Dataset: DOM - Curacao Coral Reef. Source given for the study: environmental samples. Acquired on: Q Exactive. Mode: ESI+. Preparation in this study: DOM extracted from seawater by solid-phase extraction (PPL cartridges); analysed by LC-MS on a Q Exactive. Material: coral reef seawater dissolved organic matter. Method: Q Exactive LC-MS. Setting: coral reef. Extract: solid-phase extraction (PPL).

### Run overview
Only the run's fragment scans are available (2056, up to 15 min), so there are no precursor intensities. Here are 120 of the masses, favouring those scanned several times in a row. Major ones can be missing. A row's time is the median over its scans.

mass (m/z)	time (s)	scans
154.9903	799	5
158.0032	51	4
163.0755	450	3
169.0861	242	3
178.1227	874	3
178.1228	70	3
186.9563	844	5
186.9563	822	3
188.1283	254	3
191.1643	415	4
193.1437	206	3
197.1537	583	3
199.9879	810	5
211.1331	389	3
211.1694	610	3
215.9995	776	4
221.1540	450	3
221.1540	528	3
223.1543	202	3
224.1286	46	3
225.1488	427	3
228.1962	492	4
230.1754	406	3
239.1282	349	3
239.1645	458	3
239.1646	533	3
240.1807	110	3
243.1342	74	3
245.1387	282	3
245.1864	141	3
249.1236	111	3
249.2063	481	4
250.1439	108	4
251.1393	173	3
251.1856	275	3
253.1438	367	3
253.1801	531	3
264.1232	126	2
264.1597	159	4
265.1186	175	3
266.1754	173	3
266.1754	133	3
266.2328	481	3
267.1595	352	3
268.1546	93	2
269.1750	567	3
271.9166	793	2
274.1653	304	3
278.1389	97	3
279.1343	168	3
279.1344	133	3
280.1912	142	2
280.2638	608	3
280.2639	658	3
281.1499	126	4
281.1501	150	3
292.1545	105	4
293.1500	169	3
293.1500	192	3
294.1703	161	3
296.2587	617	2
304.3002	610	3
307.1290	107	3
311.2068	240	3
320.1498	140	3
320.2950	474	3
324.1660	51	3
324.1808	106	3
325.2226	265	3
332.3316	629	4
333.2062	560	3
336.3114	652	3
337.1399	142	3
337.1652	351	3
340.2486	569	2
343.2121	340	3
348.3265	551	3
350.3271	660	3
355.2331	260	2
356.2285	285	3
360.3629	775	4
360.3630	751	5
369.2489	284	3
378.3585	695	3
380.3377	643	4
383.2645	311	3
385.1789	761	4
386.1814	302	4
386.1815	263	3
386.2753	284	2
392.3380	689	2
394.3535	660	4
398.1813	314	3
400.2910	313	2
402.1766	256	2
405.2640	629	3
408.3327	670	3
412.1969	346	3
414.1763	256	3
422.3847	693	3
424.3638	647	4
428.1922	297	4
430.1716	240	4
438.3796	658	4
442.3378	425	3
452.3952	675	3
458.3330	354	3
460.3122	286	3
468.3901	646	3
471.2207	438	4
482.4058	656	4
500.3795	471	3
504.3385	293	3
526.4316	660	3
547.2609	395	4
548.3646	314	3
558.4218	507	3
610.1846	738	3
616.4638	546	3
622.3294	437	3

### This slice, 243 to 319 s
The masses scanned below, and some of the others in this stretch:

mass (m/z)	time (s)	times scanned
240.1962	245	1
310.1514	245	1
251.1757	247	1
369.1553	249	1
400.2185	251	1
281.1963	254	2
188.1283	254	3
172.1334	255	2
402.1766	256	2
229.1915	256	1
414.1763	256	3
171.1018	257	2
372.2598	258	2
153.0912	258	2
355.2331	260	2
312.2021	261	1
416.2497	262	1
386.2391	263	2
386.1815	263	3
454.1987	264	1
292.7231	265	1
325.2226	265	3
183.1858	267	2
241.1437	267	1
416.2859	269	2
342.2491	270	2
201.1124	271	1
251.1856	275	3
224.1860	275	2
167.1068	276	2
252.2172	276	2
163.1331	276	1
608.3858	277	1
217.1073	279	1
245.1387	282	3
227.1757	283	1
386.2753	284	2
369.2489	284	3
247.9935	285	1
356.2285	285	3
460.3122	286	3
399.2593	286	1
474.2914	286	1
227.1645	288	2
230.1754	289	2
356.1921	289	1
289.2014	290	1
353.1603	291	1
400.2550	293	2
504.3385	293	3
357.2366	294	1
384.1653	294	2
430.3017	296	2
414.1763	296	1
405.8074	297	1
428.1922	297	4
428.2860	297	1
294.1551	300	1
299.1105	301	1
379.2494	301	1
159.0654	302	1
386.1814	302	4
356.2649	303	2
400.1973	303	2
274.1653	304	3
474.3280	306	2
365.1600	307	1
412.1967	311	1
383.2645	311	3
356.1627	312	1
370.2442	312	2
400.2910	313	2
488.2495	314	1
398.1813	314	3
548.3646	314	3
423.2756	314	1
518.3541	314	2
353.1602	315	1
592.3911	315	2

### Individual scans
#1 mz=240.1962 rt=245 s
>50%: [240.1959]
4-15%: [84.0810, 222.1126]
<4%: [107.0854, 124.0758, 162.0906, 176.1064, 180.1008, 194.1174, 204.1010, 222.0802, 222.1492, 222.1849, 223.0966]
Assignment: Tentative composition C14H26NO2+. The call may need more than this one scan.

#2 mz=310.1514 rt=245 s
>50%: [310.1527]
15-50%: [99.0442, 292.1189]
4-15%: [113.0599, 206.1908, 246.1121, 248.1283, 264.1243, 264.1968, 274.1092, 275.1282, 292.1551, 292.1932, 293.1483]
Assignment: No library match. No formula scored well. By mass alone: 113.0599 C6H9O2+, 99.0442 C5H7O2+.

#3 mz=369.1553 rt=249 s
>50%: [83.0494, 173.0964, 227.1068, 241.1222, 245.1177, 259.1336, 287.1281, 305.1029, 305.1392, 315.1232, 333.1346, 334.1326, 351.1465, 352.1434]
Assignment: Ion C18H25O8+, likely [M+H]+ of C18H24O8; structure open.
Peak formulas, by exact mass: 83.0494 = C5H7O+; 173.0964 = C12H13O+; 227.1068 = C15H15O2+; 241.1222 = C16H17O2+; 245.1177 = C15H17O3+; 259.1336 = C16H19O3+; 287.1281 = C17H19O4+; 305.1029 = C16H17O6+; 305.1392 = C17H21O5+ (CH2O2 + H2O lost); 315.1232 = C18H19O5+ (3 H2O lost)

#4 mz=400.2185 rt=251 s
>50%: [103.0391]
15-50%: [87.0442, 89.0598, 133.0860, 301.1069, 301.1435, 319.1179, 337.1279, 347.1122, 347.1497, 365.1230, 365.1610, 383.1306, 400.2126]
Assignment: Ion C16H34NO10+, likely [M+NH4]+ of C16H30O10; structure open. Much of the strong signal is not assigned to this ion.

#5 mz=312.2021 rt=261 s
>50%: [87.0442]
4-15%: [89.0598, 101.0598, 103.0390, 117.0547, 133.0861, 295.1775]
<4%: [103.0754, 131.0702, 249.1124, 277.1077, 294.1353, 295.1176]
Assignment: Tentative composition C13H30NO7+.
Peak formulas, by exact mass: 87.0442 = C4H7O2+; 89.0598 = C4H9O2+; 101.0598 = C5H9O2+; 103.0390 = C4H7O3+; 117.0547 = C5H9O3+; 133.0861 = C6H13O3+
Possible structures for C13H26O7 [M+NH4]+ (probability): COCCOCCOCCOCCOCCC(=O)OC (0.07); COCCOCCOCCOCCOCCOC(C)=O (0.07); none of these (0.86)

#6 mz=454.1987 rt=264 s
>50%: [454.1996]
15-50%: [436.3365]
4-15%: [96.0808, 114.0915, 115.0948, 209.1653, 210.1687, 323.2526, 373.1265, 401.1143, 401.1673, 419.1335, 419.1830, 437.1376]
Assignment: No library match. No formula scored well. By mass alone: 114.0915 C6H12NO+, 96.0808 C6H10N+.

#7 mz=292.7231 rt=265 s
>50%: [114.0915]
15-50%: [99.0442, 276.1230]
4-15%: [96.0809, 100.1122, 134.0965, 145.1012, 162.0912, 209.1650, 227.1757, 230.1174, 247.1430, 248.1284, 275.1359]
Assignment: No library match. No formula scored well.

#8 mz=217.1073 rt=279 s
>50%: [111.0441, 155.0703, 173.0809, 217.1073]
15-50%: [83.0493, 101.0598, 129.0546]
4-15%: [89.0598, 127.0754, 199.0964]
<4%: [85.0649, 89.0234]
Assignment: [M+H]+ of C10H16O5; best candidate, uncertain: Lactone G (AA-DEG), O=C1CCCCC(=O)OCCOCCO1.
Peak formulas, by exact mass: 83.0493 = C5H7O+; 89.0598 = C4H9O2+; 101.0598 = C5H9O2+; 111.0441 = C6H7O2+; 127.0754 = C7H11O2+ (C3H6O3 lost); 129.0546 = C6H9O3+ (C4H8O2 lost); 155.0703 = C8H11O3+ (C2H6O2 lost); 173.0809 = C8H13O4+ (C2H4O lost); 199.0964 = C10H15O4+ (H2O lost); 217.1073 = C10H17O5+ (precursor)
Possible structures for C10H16O5 [M+H]+ (probability): Lactone G (AA-DEG), O=C1CCCCC(=O)OCCOCCO1 (0.63); none of these (0.37)

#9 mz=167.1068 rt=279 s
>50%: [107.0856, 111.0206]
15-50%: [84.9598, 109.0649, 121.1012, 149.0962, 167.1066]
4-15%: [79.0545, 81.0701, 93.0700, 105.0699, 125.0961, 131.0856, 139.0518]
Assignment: Composition C10H15O2+; not identified further. Possibly formed in the source.
Peak formulas, by exact mass: 79.0545 = C6H7+ (C4H8O2 lost); 81.0701 = C6H9+ (C4H6O2 lost); 93.0700 = C7H9+ (C3H6O2 lost); 105.0699 = C8H9+ (C2H6O2 lost); 107.0856 = C8H11+ (C2H4O2 lost); 109.0649 = C7H9O+ (C3H6O lost); 121.1012 = C9H13+ (CH2O2 lost); 125.0961 = C8H13O+ (C2H2O lost); 131.0856 = C10H11+ (2 H2O lost); 149.0962 = C10H13O+ (H2O lost); 167.1066 = C10H15O2+ (precursor)

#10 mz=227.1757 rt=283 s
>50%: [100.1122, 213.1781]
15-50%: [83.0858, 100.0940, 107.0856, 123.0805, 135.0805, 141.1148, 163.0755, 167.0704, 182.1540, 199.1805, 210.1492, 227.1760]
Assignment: [M+H]+ of C12H22N2O2; best candidate, uncertain: 1,8-diazacyclotetradecane-2,7-dione, O=C1CCCCC(=O)NCCCCCCN1.
Peak formulas, by exact mass: 83.0858 = C6H11+; 100.1122 = C6H14N+; 107.0856 = C8H11+; 123.0805 = C8H11O+; 135.0805 = C9H11O+; 182.1540 = C11H20NO+ (CH3NO lost); 199.1805 = C11H23N2O+ (CO lost); 210.1492 = C12H20NO2+ (NH3 lost); 227.1760 = C12H23N2O2+ (precursor)
Possible structures for C12H22N2O2 [M+H]+ (probability): 1,8-diazacyclotetradecane-2,7-dione, O=C1CCCCC(=O)NCCCCCCN1 (0.51); none of these (0.49)

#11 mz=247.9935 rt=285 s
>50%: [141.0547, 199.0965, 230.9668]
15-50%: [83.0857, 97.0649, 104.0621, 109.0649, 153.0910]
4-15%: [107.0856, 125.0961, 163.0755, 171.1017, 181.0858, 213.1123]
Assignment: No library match. No formula scored well. Losses from the precursor: NH3 to 230.9668.

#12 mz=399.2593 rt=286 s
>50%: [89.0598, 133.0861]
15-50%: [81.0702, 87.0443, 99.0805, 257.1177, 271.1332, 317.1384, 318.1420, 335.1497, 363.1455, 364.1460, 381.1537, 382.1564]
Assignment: Ion C18H39O9+, likely [M+H]+ of C18H38O9; structure open.
Peak formulas, by exact mass: 81.0702 = C6H9+; 87.0443 = C4H7O2+; 89.0598 = C4H9O2+; 99.0805 = C6H11O+; 133.0861 = C6H13O3+

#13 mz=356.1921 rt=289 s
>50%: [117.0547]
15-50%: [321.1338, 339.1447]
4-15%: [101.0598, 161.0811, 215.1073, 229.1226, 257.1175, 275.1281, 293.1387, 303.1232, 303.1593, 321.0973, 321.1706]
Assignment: Tentatively COC(=O)COCCOCCOCCOCCOCC(=O)OC or a related isomer (C14H26O9, [M+NH4]+).
Peak formulas, by exact mass: 101.0598 = C5H9O2+; 117.0547 = C5H9O3+; 161.0811 = C7H13O4+
Possible structures for C14H26O9 [M+NH4]+ (probability): COC(=O)COCCOCCOCCOCCOCC(=O)OC (0.08); O=C(O)CCOCCOCCOCCOCCOCCC(=O)O (0.05); none of these (0.87)

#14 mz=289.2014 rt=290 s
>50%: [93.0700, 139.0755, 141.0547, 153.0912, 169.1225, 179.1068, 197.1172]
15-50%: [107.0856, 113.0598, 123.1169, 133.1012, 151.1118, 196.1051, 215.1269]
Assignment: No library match. No formula scored well. By mass alone: 169.1225 C10H17O2+, 123.1169 C9H15+, 113.0598 C6H9O2+.

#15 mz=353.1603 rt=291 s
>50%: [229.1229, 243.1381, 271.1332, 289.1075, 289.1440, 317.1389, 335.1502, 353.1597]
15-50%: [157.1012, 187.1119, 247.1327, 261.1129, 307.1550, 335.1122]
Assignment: Ion C18H25O7+, likely [M+H]+ of C18H24O7; structure open.
Peak formulas, by exact mass: 157.1012 = C12H13+; 187.1119 = C13H15O+; 229.1229 = C15H17O2+; 243.1381 = C16H19O2+; 247.1327 = C15H19O3+; 261.1129 = C15H17O4+ (C3H8O3 lost); 271.1332 = C17H19O3+; 289.1075 = C16H17O5+; 289.1440 = C17H21O4+ (CH2O2 + H2O lost); 307.1550 = C17H23O5+ (CH2O2 lost); 317.1389 = C18H21O5+ (2 H2O lost); 353.1597 = C18H25O7+ (precursor)
Possible structures for C18H24O7 [M+H]+ (probability): CC(O)C1OC(=O)CC2C1CC1OC(=O)C3(C)C(O)C4OC4C2(C)C13 (in silico) (0.11); C=C(C)C1C2OC(=O)C1C1(O)C3OC3C3(CCC(C)(O)O3)C1(C)C2O (0.06); COC(=O)C1=CCC23CCC(C(C)(CCC(=O)O)OC2=O)C3(O)CC1 (0.03); none of these (0.80)

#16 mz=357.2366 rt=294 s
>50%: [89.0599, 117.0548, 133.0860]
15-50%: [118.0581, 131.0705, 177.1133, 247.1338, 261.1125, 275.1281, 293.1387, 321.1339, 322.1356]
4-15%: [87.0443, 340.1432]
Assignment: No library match. No formula scored well. By mass alone: 133.0860 C6H13O3+, 131.0705 C6H11O3+, 117.0548 C5H9O3+, 89.0599 C4H9O2+, 87.0443 C4H7O2+. Possible markers: 133.0860 (polyethylene glycol unit), 89.0599 (polyethylene glycol unit).

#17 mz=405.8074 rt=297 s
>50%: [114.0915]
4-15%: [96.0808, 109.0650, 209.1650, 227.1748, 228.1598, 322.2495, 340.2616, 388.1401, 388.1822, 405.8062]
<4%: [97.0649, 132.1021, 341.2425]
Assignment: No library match. No formula scored well. By mass alone: 114.0915 C6H12NO+, 96.0808 C6H10N+.

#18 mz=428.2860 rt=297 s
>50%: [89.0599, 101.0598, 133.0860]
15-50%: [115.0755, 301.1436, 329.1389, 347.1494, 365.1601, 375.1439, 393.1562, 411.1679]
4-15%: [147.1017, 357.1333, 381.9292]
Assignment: Tentative composition C19H42NO9+. The call may need more than this one scan.
Peak formulas, by exact mass: 89.0599 = C4H9O2+; 101.0598 = C5H9O2+; 115.0755 = C6H11O2+; 133.0860 = C6H13O3+; 147.1017 = C7H15O3+
Possible structures for C19H38O9 [M+NH4]+ (probability): C=CCOCCOCCOCCOCCOCCOCCOCCOCCO (0.18); C=C(C)OCCOCCOCCOCCOCCOCCOCCOCCO (0.03); none of these (0.79)

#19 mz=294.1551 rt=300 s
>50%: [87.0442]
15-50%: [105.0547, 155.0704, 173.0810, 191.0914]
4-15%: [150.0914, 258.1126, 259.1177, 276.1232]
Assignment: [M+NH4]+ of C12H20O7; best candidate, uncertain: 3R-[3R-(3R-Hydroxybutyryloxy)-butyryloxy)buteric acid, CC(O)CC(=O)OC(C)CC(=O)OC(C)CC(=O)O.
Peak formulas, by exact mass: 87.0442 = C4H7O2+; 105.0547 = C4H9O3+; 150.0914 = C9H12NO+; 155.0704 = C8H11O3+; 173.0810 = C8H13O4+; 191.0914 = C8H15O5+; 259.1177 = C12H19O6+ (H2O + NH3 lost)
Possible structures for C12H20O7 [M+NH4]+ (probability): 3R-[3R-(3R-Hydroxybutyryloxy)-butyryloxy)buteric acid, CC(O)CC(=O)OC(C)CC(=O)OC(C)CC(=O)O (0.70); none of these (0.30)

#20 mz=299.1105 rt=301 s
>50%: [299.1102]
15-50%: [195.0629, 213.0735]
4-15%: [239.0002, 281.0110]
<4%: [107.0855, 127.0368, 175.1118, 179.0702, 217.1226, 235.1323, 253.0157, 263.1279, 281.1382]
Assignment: Elutes with scan 19, and together they fit one molecule, C12H20O7, as [M+NH4]+ there and [M+Na]+ here. Tentatively 3R-[3R-(3R-Hydroxybutyryloxy)-butyryloxy)buteric acid, CC(O)CC(=O)OC(C)CC(=O)OC(C)CC(=O)O or a related isomer (C12H20O7, [M+Na]+).
Peak formulas, by exact mass: 107.0855 = C8H11+; 127.0368 = C4H8NaO3+; 179.0702 = C10H11O3+; 195.0629 = C8H12NaO4+; 213.0735 = C8H14NaO5+ (C4H6O2 lost); 299.1102 = C12H20NaO7+ (precursor)
Possible structures for C12H20O7 [M+Na]+ (probability): 3R-[3R-(3R-Hydroxybutyryloxy)-butyryloxy)buteric acid, CC(O)CC(=O)OC(C)CC(=O)OC(C)CC(=O)O (0.22); none of these (0.78)

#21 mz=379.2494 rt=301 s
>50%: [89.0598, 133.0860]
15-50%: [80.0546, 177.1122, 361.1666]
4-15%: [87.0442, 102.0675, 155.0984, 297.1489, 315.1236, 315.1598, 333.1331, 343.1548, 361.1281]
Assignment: Tentative composition C22H35O5+.
Peak formulas, by exact mass: 87.0442 = C4H7O2+

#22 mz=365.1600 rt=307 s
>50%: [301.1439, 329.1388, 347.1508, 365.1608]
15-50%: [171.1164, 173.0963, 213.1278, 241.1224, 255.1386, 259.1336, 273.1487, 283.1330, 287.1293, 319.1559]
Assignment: Ion C19H25O7+, likely [M+H]+ of C19H24O7; structure open.
Peak formulas, by exact mass: 171.1164 = C13H15+; 173.0963 = C12H13O+; 213.1278 = C15H17O+; 241.1224 = C16H17O2+; 255.1386 = C17H19O2+; 259.1336 = C16H19O3+; 273.1487 = C17H21O3+ (C2H4O4 lost); 283.1330 = C18H19O3+; 301.1439 = C18H21O4+ (CH2O2 + H2O lost); 329.1388 = C19H21O5+ (2 H2O lost); 365.1608 = C19H25O7+ (precursor)

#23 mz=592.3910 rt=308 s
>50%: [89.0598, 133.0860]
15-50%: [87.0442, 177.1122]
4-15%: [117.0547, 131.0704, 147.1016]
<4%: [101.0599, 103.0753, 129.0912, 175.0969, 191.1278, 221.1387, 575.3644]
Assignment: Ion C26H58NO13+, likely [M+NH4]+ of C26H54O13; structure open. Likely class: Organooxygen compounds.
Peak formulas, by exact mass: 87.0442 = C4H7O2+; 89.0598 = C4H9O2+; 117.0547 = C5H9O3+; 131.0704 = C6H11O3+; 133.0860 = C6H13O3+; 147.1016 = C7H15O3+; 177.1122 = C8H17O4+
Possible structures for C26H54O13 [M+NH4]+ (probability): CCOCCOCCOCCOCCOCCOCCOCCOCCOCCOCCOCCOCCO (0.43); OCCOCCOCCOCCOCCOCCCCOCCOCCOCCOCCOCCOCCO (0.05); none of these (0.52)

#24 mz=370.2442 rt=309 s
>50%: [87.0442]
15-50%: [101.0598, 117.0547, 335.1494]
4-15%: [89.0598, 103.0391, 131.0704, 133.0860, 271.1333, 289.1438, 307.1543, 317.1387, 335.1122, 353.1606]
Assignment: Tentative composition C16H36NO8+.
Peak formulas, by exact mass: 87.0442 = C4H7O2+; 89.0598 = C4H9O2+; 101.0598 = C5H9O2+; 103.0391 = C4H7O3+; 117.0547 = C5H9O3+; 131.0704 = C6H11O3+; 133.0860 = C6H13O3+

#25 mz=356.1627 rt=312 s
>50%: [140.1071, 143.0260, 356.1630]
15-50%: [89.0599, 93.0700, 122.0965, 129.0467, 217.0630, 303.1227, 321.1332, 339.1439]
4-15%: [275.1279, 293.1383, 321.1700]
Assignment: Probably not a sample metabolite as such: calcium adduct ion, CaC15H28N2O5+.

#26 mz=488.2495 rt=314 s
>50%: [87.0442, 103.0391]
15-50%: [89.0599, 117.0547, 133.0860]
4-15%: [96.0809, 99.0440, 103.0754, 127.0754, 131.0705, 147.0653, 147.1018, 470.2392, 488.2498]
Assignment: Composition C23H38NO10+; not identified further. A better scan would help confirm this.
Peak formulas, by exact mass: 87.0442 = C4H7O2+; 89.0599 = C4H9O2+; 96.0809 = C6H10N+; 99.0440 = C5H7O2+; 103.0391 = C4H7O3+; 103.0754 = C5H11O2+; 117.0547 = C5H9O3+; 127.0754 = C7H11O2+; 131.0705 = C6H11O3+; 133.0860 = C6H13O3+; 147.0653 = C6H11O4+; 147.1018 = C7H15O3+; 470.2392 = C23H36NO9+ (H2O lost); 488.2498 = C23H38NO10+ (precursor)

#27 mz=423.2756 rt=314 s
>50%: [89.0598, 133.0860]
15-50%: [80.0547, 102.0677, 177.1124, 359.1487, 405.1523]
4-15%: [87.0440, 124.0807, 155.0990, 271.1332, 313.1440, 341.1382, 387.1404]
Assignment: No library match. Formula candidates: C24H39O6+, score 0.11. By mass alone: 133.0860 C6H13O3+, 89.0598 C4H9O2+, 87.0440 C4H7O2+. Possible markers: 133.0860 (polyethylene glycol unit), 89.0598 (polyethylene glycol unit).

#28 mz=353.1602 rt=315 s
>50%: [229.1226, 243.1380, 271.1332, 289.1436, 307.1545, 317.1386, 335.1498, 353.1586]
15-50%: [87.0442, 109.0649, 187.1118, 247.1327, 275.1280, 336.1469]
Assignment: Composition C18H25O7+; not identified further.
Peak formulas, by exact mass: 87.0442 = C4H7O2+; 109.0649 = C7H9O+; 187.1118 = C13H15O+; 229.1226 = C15H17O2+; 243.1380 = C16H19O2+; 247.1327 = C15H19O3+; 271.1332 = C17H19O3+; 275.1280 = C16H19O4+ (C2H6O3 lost); 289.1436 = C17H21O4+ (CH2O2 + H2O lost); 307.1545 = C17H23O5+ (CH2O2 lost); 317.1386 = C18H21O5+ (2 H2O lost); 335.1498 = C18H23O6+ (H2O lost); 353.1586 = C18H25O7+ (precursor)

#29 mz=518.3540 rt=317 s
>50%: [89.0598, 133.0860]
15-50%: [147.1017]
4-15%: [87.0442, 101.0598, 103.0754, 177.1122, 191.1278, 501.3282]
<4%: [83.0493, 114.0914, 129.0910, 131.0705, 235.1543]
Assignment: Ion C23H52NO11+, likely [M+NH4]+ of C23H48O11; structure open.
Peak formulas, by exact mass: 87.0442 = C4H7O2+; 89.0598 = C4H9O2+; 101.0598 = C5H9O2+; 103.0754 = C5H11O2+; 133.0860 = C6H13O3+; 147.1017 = C7H15O3+; 177.1122 = C8H17O4+; 191.1278 = C9H19O4+; 501.3282 = C23H49O11+ (NH3 lost)

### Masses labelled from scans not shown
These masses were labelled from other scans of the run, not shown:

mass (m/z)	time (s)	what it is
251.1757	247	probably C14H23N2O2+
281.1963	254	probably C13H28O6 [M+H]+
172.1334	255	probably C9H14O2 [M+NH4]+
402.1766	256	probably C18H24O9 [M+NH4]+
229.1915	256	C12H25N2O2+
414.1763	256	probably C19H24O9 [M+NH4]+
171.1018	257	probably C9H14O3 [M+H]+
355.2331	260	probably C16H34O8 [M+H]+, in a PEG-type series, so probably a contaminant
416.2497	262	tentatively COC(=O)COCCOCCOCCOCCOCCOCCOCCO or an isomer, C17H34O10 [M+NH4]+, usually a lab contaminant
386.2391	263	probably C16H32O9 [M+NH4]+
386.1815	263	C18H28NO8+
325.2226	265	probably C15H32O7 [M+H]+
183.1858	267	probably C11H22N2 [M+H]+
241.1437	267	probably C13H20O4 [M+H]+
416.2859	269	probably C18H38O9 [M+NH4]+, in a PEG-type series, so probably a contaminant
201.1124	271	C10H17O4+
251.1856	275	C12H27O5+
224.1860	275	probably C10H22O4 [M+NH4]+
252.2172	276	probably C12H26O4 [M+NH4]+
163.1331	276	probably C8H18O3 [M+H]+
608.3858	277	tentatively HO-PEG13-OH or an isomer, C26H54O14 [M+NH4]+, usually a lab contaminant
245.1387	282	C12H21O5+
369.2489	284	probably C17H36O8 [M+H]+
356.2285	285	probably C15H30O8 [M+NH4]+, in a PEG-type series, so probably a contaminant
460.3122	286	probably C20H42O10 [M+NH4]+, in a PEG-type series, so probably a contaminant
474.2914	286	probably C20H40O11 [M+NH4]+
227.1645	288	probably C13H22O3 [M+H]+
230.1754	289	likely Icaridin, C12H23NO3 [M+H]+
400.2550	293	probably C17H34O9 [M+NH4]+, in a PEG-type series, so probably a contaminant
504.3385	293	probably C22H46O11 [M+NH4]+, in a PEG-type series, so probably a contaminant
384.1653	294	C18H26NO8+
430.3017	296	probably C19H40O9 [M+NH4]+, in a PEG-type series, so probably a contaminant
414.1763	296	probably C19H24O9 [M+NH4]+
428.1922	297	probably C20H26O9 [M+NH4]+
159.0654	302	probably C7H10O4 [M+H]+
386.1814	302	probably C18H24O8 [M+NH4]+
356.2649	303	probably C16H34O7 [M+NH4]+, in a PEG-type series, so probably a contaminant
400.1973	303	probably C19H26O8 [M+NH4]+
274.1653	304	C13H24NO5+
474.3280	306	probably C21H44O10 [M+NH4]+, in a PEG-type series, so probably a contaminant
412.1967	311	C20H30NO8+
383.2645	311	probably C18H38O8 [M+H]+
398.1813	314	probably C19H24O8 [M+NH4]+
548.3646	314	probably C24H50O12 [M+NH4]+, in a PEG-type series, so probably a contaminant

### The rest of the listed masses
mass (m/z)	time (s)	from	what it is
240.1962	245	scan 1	tentatively C14H26NO2+
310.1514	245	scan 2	unknown
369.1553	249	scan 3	probably C18H24O8 [M+H]+
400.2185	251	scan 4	probably C16H30O10 [M+NH4]+ (the spectrum may be mixed)
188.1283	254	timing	probably [M+NH4]+ of the molecule that gives 171.1018 (C9H14O3)
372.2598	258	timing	probably [M+NH4]+ of the molecule that gives 355.2331 (C16H34O8), in a PEG-type series, so probably a contaminant
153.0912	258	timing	probably [M+H-H2O]+ of the molecule that gives 171.1018 (C9H14O3)
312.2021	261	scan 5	tentatively C13H30NO7+, in a PEG-type series, so probably a contaminant
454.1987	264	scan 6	unknown
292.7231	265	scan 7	unknown
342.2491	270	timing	probably [M+NH4]+ of the molecule that gives 325.2226 (C15H32O7)
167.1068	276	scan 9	C10H15O2+
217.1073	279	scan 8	tentatively Lactone G (AA-DEG), C10H16O5 [M+H]+, usually a lab contaminant
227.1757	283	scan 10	tentatively 1,8-diazacyclotetradecane-2,7-dione, C12H22N2O2 [M+H]+, usually a lab contaminant
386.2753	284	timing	probably [M+NH4]+ of the molecule that gives 369.2489 (C17H36O8)
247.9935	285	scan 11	unknown
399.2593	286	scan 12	probably C18H38O9 [M+H]+, in a PEG-type series, so probably a contaminant
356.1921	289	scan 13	tentatively COC(=O)COCCOCCOCCOCCOCC(=O)OC or an isomer, C14H26O9 [M+NH4]+, usually a lab contaminant
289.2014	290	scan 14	unknown
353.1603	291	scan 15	probably C18H24O7 [M+H]+
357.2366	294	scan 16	unknown
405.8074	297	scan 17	unknown
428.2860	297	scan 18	tentatively C19H42NO9+
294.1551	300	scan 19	tentatively 3R-[3R-(3R-Hydroxybutyryloxy)-butyryloxy)buteric acid, C12H20O7 [M+NH4]+
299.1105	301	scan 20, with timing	probably [M+Na]+ of the molecule that gives 294.1551 (C12H20O7)
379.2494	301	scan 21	tentatively C22H35O5+
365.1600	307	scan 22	probably C19H24O7 [M+H]+
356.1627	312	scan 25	probably a calcium adduct ion
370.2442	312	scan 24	tentatively C16H36NO8+
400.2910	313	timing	probably [M+NH4]+ of the molecule that gives 383.2645 (C18H38O8)
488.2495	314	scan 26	probably C23H38NO10+
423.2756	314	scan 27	unknown
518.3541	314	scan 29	probably C23H48O11 [M+NH4]+, in a PEG-type series, so probably a contaminant
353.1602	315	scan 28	C18H25O7+
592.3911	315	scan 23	probably C26H54O13 [M+NH4]+, in a PEG-type series, so probably a contaminant

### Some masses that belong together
- At 257 s, 3 masses probably come from one molecule, C9H14O3: 171.1018 [M+H]+, 188.1283 [M+NH4]+ and 153.0912 [M+H-H2O]+.
- At 260 s, 2 masses probably come from one molecule, C16H34O8, in a PEG-type series, so probably a contaminant: 355.2331 [M+H]+ and 372.2598 [M+NH4]+.
- At 265 s, 2 masses probably come from one molecule, C15H32O7: 325.2226 [M+H]+ and 342.2491 [M+NH4]+.
- At 284 s, 2 masses probably come from one molecule, C17H36O8: 369.2489 [M+H]+ and 386.2753 [M+NH4]+.
- At 300 s, 2 masses probably come from one molecule, tentatively 3R-[3R-(3R-Hydroxybutyryloxy)-butyryloxy)buteric acid (C12H20O7): 294.1551 [M+NH4]+ and 299.1105 [M+Na]+.
- At 311 s, 2 masses probably come from one molecule, C18H38O8: 383.2645 [M+H]+ and 400.2910 [M+NH4]+.